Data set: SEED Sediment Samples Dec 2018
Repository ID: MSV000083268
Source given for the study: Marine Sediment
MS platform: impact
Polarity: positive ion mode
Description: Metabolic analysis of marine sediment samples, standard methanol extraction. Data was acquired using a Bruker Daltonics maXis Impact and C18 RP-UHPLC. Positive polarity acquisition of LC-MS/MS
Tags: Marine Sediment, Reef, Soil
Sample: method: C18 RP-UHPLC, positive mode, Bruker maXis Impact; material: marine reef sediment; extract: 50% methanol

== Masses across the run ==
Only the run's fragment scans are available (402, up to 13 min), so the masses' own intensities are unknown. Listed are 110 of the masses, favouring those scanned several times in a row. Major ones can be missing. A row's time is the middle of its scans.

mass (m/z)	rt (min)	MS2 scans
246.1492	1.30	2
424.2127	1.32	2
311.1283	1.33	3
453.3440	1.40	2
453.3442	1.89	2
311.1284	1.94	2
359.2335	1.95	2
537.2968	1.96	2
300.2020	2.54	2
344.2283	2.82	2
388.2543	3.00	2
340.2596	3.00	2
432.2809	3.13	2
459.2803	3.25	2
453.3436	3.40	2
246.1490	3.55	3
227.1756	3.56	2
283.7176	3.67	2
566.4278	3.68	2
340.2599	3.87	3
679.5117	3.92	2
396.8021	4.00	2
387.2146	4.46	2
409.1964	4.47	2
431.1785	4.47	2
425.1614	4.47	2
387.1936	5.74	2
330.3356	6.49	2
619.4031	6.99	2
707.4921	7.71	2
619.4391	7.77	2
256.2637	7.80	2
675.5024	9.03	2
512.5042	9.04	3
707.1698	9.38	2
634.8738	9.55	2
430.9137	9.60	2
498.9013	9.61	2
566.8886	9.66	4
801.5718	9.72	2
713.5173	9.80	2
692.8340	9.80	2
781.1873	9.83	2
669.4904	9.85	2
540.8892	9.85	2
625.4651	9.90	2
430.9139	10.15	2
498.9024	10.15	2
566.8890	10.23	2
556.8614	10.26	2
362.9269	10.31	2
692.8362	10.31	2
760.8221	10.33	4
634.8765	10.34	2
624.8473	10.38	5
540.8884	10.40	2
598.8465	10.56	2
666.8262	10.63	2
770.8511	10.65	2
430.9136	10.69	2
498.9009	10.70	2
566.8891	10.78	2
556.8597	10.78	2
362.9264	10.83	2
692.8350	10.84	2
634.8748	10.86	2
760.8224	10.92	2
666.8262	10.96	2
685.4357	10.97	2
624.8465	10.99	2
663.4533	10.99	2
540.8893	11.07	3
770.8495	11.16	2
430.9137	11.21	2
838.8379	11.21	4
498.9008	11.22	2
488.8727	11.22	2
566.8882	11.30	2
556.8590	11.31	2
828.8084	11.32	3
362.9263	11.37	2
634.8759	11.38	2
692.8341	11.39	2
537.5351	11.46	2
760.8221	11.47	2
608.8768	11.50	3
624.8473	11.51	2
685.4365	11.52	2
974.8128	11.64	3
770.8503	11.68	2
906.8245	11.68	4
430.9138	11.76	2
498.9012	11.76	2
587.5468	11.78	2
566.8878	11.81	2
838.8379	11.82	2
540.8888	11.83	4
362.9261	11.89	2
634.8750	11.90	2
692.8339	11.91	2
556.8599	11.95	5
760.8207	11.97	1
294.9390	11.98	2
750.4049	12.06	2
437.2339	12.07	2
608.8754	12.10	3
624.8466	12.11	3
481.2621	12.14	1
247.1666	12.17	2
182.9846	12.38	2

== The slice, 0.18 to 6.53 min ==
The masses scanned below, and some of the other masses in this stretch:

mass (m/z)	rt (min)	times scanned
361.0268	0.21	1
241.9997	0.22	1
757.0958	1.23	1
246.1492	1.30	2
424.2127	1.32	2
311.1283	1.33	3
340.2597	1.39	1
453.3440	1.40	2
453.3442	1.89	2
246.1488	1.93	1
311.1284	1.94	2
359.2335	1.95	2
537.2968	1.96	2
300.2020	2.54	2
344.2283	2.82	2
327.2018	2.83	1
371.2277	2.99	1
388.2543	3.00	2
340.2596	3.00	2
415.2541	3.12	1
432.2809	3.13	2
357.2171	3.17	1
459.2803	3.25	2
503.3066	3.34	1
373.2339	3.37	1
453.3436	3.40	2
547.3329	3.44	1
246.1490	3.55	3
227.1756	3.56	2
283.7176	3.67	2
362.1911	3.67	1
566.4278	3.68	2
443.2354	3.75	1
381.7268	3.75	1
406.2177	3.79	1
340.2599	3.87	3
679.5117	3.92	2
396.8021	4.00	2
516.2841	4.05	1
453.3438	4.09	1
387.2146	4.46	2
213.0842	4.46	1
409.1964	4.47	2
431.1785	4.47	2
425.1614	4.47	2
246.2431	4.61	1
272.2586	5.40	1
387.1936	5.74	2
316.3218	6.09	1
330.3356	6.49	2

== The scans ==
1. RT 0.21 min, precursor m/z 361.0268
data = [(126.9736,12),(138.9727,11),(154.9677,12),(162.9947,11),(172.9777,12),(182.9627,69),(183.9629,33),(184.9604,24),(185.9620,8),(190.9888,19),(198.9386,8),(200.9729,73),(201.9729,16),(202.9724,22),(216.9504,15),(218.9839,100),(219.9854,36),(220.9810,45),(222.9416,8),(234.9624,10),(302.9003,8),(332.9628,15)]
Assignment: Likely inorganic or metal-containing ion.

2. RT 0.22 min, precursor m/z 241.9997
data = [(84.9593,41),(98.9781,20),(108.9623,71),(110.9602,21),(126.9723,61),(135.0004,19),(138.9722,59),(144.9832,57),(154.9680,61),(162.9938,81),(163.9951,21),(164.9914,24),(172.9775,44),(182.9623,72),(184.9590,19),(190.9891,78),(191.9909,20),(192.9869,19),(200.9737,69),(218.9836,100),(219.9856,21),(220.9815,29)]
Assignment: Likely inorganic or metal-containing ion.

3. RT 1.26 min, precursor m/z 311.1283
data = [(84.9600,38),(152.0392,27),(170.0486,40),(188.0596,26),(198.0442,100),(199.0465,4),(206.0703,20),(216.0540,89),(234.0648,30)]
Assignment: Reads as calcium adduct ion (CaC13H23N2O4+).

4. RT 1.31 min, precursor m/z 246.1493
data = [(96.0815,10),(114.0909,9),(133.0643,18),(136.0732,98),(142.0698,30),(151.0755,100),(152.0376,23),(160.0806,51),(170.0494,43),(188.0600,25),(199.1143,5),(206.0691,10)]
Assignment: Unassigned.

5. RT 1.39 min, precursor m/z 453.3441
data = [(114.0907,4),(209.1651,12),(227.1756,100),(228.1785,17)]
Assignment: Ion formula probably C24H45N4O4+.
Assigned peaks: 227.1756 C12H23N2O2+; 209.1651 C12H21N2O+; 114.0907 C6H12NO+

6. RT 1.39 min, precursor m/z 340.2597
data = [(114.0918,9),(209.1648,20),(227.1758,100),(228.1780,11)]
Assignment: Ion formula probably C18H34N3O3+.
Possible structures for C18H33N3O3 [M+H]+ (probability): 45% O=C1CCCCCNC(=O)CCCCCNC(=O)CCCCCN1; 55% none of these
Assigned peaks: 227.1758 C12H23N2O2+ (loss of C6H11NO); 209.1648 C12H21N2O+ (loss of C6H13NO2); 114.0918 C6H12NO+

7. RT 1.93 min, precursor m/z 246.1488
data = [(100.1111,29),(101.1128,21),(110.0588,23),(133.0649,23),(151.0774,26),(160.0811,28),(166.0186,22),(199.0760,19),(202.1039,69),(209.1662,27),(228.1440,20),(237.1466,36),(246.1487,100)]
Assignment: Ion formula probably C15H20NO2+. This scan alone may not settle the call. Much of the strong signal is not assigned to this ion.

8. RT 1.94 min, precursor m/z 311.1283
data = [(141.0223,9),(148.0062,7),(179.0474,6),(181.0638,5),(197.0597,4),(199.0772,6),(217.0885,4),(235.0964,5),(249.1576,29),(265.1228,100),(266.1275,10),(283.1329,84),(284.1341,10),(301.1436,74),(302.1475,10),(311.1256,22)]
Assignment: Ion formula probably C19H19O4+.
Assigned peaks: 311.1256 C19H19O4+ precursor; 283.1329 C18H19O3+ (loss of CO); 265.1228 C18H17O2+ (loss of CH2O2); 235.0964 C13H15O4+ (loss of C6H4); 197.0597 C13H9O2+ (loss of C6H10O2); 181.0638 C13H9O+ (loss of C6H10O3)

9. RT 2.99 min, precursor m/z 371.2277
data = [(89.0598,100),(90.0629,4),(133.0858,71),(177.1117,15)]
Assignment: [M+H]+ of C16H34O9: Octaethylene glycol, OCCOCCOCCOCCOCCOCCOCCOCCO.
Possible structures for C16H34O9 [M+H]+ (probability): 92% Octaethylene glycol, OCCOCCOCCOCCOCCOCCOCCOCCO; 8% none of these
Assigned peaks: 177.1117 C8H17O4+ (loss of C8H18O5); 133.0858 C6H13O3+; 89.0598 C4H9O2+

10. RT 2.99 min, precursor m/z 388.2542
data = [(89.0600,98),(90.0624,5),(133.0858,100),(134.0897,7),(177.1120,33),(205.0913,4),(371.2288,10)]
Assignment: Elutes with scan 9, and together they fit one molecule, C16H34O9, as [M+H]+ there and [M+NH4]+ here. Likely Octaethylene glycol, OCCOCCOCCOCCOCCOCCOCCOCCO (C16H34O9, [M+NH4]+).
Possible structures for C16H34O9 [M+NH4]+ (probability): 89% Octaethylene glycol, OCCOCCOCCOCCOCCOCCOCCOCCO; 11% none of these
Assigned peaks: 177.1120 C8H17O4+; 133.0858 C6H13O3+; 89.0600 C4H9O2+

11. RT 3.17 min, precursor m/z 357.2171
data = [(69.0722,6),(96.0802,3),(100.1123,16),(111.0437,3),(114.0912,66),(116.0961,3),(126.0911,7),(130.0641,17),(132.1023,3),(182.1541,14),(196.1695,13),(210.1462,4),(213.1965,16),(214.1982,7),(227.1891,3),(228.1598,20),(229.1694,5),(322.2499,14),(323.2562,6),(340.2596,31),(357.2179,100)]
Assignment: Ion formula probably C21H29N2O3+.
Assigned peaks: 357.2179 C21H29N2O3+ precursor; 229.1694 C15H21N2+ (loss of C6H8O3); 228.1598 C12H22NO3+ (loss of C9H7N); 196.1695 C12H22NO+ (loss of C9H7NO2); 182.1541 C11H20NO+ (loss of C10H9NO2); 132.1023 C6H14NO2+; 130.0641 C9H8N+; 126.0911 C7H12NO+; 114.0912 C6H12NO+; 111.0437 C6H7O2+; 100.1123 C6H14N+; 96.0802 C6H10N+

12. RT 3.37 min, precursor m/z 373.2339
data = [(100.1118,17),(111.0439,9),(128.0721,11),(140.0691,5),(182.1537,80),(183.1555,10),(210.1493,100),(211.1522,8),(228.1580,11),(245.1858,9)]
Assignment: Likely O=C(O)CCCCC(=O)NCCCCCCNC(=O)CCCCC(=O)O (C18H32N2O6, [M+H]+).
Possible structures for C18H32N2O6 [M+H]+ (probability): 78% O=C(O)CCCCC(=O)NCCCCCCNC(=O)CCCCC(=O)O; 22% none of these
Assigned peaks: 245.1858 C12H25N2O3+ (loss of C6H8O3); 210.1493 C12H20NO2+ (loss of C6H13NO4); 182.1537 C11H20NO+ (loss of C7H13NO5); 111.0439 C6H7O2+; 100.1118 C6H14N+

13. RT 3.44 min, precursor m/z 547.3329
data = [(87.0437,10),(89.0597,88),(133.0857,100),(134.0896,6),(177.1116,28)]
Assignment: Likely dodecaethylene glycol, OCCOCCOCCOCCOCCOCCOCCOCCOCCOCCOCCOCCO (C24H50O13, [M+H]+).
Possible structures for C24H50O13 [M+H]+ (probability): 83% dodecaethylene glycol, OCCOCCOCCOCCOCCOCCOCCOCCOCCOCCOCCOCCO; 17% none of these
Assigned peaks: 177.1116 C8H17O4+; 133.0857 C6H13O3+; 89.0597 C4H9O2+; 87.0437 C4H7O2+

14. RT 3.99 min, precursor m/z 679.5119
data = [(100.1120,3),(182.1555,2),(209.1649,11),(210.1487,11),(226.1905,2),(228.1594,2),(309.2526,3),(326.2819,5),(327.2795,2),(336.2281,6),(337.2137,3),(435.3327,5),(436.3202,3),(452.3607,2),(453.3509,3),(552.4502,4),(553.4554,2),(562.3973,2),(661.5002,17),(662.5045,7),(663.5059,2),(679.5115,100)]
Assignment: Tentatively O=C1CCCCC(=O)NCCCCCCNC(=O)CCCCC(=O)NCCCCCCNC(=O)CCCCC(=O)NCCCCCCN1 (C36H66N6O6, [M+H]+).
Possible structures for C36H66N6O6 [M+H]+ (probability): 60% O=C1CCCCC(=O)NCCCCCCNC(=O)CCCCC(=O)NCCCCCCNC(=O)CCCCC(=O)NCCCCCCN1; 40% none of these
Assigned peaks: 679.5115 C36H67N6O6+ precursor; 661.5002 C36H65N6O5+ (loss of H2O); 435.3327 C24H43N4O3+; 337.2137 C19H25N6+; 336.2281 C18H30N3O3+; 327.2795 C22H35N2+; 309.2526 C18H33N2O2+; 228.1594 C12H22NO3+; 226.1905 C12H24N3O+; 210.1487 C12H20NO2+; 209.1649 C12H21N2O+; 100.1120 C6H14N+

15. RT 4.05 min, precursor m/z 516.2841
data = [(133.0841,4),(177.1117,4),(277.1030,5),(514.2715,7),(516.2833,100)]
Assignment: Ion formula probably C22H46NO10S+. This scan alone may not settle the call.

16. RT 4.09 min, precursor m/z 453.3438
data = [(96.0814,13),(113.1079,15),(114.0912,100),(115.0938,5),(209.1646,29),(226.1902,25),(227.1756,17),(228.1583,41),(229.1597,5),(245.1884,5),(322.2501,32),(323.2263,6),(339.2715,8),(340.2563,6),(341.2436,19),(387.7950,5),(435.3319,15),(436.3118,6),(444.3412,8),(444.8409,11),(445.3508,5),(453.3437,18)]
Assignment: Tentatively O=C1CCCCCNC(=O)CCCCCNC(=O)CCCCCNC(=O)CCCCCN1 (C24H44N4O4, [M+H]+).
Possible structures for C24H44N4O4 [M+H]+ (probability): 55% O=C1CCCCCNC(=O)CCCCCNC(=O)CCCCCNC(=O)CCCCCN1; 45% none of these
Assigned peaks: 453.3437 C24H45N4O4+ precursor; 435.3319 C24H43N4O3+ (loss of H2O); 341.2436 C18H33N2O4+ (loss of C6H12N2); 322.2501 C20H34O3+•; 228.1583 C12H22NO3+; 227.1756 C12H23N2O2+; 226.1902 C12H24N3O+; 209.1646 C12H21N2O+; 114.0912 C6H12NO+; 113.1079 C6H13N2+; 96.0814 C6H10N+

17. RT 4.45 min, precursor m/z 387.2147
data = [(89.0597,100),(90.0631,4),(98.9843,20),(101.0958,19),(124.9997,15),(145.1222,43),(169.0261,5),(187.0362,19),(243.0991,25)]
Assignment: Likely bis[2-(2-butoxyethoxy)ethyl] hydrogen phosphate, CCCCOCCOCCOP(=O)(O)OCCOCCOCCCC (C16H35O8P, [M+H]+).
Possible structures for C16H35O8P [M+H]+ (probability): 70% bis[2-(2-butoxyethoxy)ethyl] hydrogen phosphate, CCCCOCCOCCOP(=O)(O)OCCOCCOCCCC; 30% none of these
Assigned peaks: 243.0991 C8H20O6P+ (loss of C8H16O2); 187.0362 C4H12O6P+; 169.0261 C4H10O5P+; 145.1222 C8H17O2+; 124.9997 C2H6O4P+; 101.0958 C6H13O+; 98.9843 H4O4P+; 89.0597 C4H9O2+

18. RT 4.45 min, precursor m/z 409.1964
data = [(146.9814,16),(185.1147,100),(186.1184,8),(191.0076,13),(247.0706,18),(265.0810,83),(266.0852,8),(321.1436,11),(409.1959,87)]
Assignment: Appears at about the same time as scan 17, and together they fit one molecule, C16H35O8P, as [M+H]+ there and [M+Na]+ here. Tentatively bis[2-(2-butoxyethoxy)ethyl] hydrogen phosphate, CCCCOCCOCCOP(=O)(O)OCCOCCOCCCC (C16H35O8P, [M+Na]+).
Possible structures for C16H35O8P [M+Na]+ (probability): 69% bis[2-(2-butoxyethoxy)ethyl] hydrogen phosphate, CCCCOCCOCCOP(=O)(O)OCCOCCOCCCC; 31% none of these
Assigned peaks: 409.1959 C16H35NaO8P+ precursor; 321.1436 C12H27NaO6P+ (loss of C4H8O2); 265.0810 C8H19NaO6P+ (loss of C8H16O2); 247.0706 C8H17NaO5P+ (loss of C8H18O3); 191.0076 C4H9NaO5P+; 185.1147 C8H18NaO3+; 146.9814 C2H5NaO4P+

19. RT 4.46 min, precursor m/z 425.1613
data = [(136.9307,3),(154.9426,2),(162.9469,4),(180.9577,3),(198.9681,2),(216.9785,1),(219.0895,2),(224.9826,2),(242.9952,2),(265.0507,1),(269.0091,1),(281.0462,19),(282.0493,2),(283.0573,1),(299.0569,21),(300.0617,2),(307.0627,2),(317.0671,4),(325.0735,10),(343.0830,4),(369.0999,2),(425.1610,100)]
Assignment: Likely metal adduct ion.

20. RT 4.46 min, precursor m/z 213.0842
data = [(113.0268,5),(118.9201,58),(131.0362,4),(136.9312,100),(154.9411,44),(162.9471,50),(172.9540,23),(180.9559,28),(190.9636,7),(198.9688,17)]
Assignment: Likely inorganic or metal-containing ion.

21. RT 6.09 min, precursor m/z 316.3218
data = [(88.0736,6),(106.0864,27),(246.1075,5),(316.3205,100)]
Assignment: Ion formula probably C19H42NO2+.
Assigned peaks: 316.3205 C19H42NO2+ precursor; 106.0864 C4H12NO2+

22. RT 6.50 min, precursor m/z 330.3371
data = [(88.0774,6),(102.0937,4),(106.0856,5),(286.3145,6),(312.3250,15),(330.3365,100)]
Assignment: Composition C20H44NO2+; not identified further. This scan alone may not settle the call.
Assigned peaks: 330.3365 C20H44NO2+ precursor; 312.3250 C20H42NO+ (loss of H2O); 106.0856 C4H12NO2+

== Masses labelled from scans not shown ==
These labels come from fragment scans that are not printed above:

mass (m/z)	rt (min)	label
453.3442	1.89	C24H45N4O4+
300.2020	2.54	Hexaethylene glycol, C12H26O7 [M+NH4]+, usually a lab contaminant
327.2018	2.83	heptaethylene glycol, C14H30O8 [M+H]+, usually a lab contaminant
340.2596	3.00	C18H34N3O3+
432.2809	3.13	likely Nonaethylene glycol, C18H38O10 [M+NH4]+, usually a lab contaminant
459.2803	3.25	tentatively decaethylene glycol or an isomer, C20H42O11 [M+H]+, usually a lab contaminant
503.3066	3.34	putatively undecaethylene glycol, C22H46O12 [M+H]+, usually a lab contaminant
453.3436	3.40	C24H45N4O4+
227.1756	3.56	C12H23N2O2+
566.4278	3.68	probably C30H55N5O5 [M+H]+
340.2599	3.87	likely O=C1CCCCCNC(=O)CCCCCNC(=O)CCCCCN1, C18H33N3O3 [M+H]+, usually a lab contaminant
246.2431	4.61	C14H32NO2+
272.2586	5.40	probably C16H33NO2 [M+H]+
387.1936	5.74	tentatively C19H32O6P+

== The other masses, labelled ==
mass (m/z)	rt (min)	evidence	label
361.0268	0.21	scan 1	probably an inorganic or metal-containing ion
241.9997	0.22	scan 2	probably an inorganic or metal-containing ion
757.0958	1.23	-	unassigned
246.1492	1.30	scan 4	unassigned
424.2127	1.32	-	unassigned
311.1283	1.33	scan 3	probably a calcium adduct ion
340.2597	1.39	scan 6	tentatively C18H34N3O3+
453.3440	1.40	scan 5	tentatively C24H45N4O4+
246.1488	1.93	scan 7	tentatively C15H20NO2+ (the spectrum may be mixed)
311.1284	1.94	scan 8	tentatively C19H19O4+
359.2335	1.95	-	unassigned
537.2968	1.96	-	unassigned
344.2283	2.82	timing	probably [M+NH4]+ of the molecule that gives 327.2018 (heptaethylene glycol), usually a lab contaminant
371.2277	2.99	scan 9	Octaethylene glycol, C16H34O9 [M+H]+, usually a lab contaminant
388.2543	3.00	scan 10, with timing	probably [M+NH4]+ of the molecule that gives 371.2277 (Octaethylene glycol), usually a lab contaminant
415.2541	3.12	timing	probably [M+H]+ of the molecule that gives 432.2809 (likely Nonaethylene glycol), usually a lab contaminant
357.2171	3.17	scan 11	tentatively C21H29N2O3+
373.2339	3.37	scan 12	likely O=C(O)CCCCC(=O)NCCCCCCNC(=O)CCCCC(=O)O, C18H32N2O6 [M+H]+, usually a lab contaminant
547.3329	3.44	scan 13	likely dodecaethylene glycol, C24H50O13 [M+H]+, usually a lab contaminant
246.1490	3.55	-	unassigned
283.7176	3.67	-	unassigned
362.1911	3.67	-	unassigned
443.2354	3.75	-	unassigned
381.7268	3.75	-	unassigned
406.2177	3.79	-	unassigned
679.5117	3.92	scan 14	tentatively O=C1CCCCC(=O)NCCCCCCNC(=O)CCCCC(=O)NCCCCCCNC(=O)CCCCC(=O)NCCCCCCN1, C36H66N6O6 [M+H]+, usually a lab contaminant
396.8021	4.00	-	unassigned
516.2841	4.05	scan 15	tentatively C22H46NO10S+
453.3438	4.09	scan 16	tentatively O=C1CCCCCNC(=O)CCCCCNC(=O)CCCCCNC(=O)CCCCCN1, C24H44N4O4 [M+H]+, usually a lab contaminant
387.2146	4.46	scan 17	likely bis[2-(2-butoxyethoxy)ethyl] hydrogen phosphate, C16H35O8P [M+H]+, usually a lab contaminant
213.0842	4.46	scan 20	probably an inorganic or metal-containing ion
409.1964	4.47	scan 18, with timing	probably [M+Na]+ of the molecule that gives 387.2146 (C16H35O8P), usually a lab contaminant
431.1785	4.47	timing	probably [M+2Na-H]+ of the molecule that gives 387.2146 (C16H35O8P), usually a lab contaminant
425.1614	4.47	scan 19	probably a metal adduct ion
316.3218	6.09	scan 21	tentatively C19H42NO2+
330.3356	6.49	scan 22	probably C20H44NO2+

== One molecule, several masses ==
- At 2.83 min, 2 masses probably come from one molecule, heptaethylene glycol (C14H30O8), usually a lab contaminant: 327.2018 [M+H]+ and 344.2283 [M+NH4]+.
- At 2.99 min, 2 masses probably come from one molecule, Octaethylene glycol (C16H34O9), usually a lab contaminant: 371.2277 [M+H]+ and 388.2543 [M+NH4]+.
- At 3.13 min, 2 masses probably come from one molecule, likely Nonaethylene glycol (C18H38O10), usually a lab contaminant: 432.2809 [M+NH4]+ and 415.2541 [M+H]+.
- At 4.46 min, 3 masses probably come from one molecule, likely bis[2-(2-butoxyethoxy)ethyl] hydrogen phosphate (C16H35O8P), usually a lab contaminant: 387.2146 [M+H]+, 409.1964 [M+Na]+ and 431.1785 [M+2Na-H]+.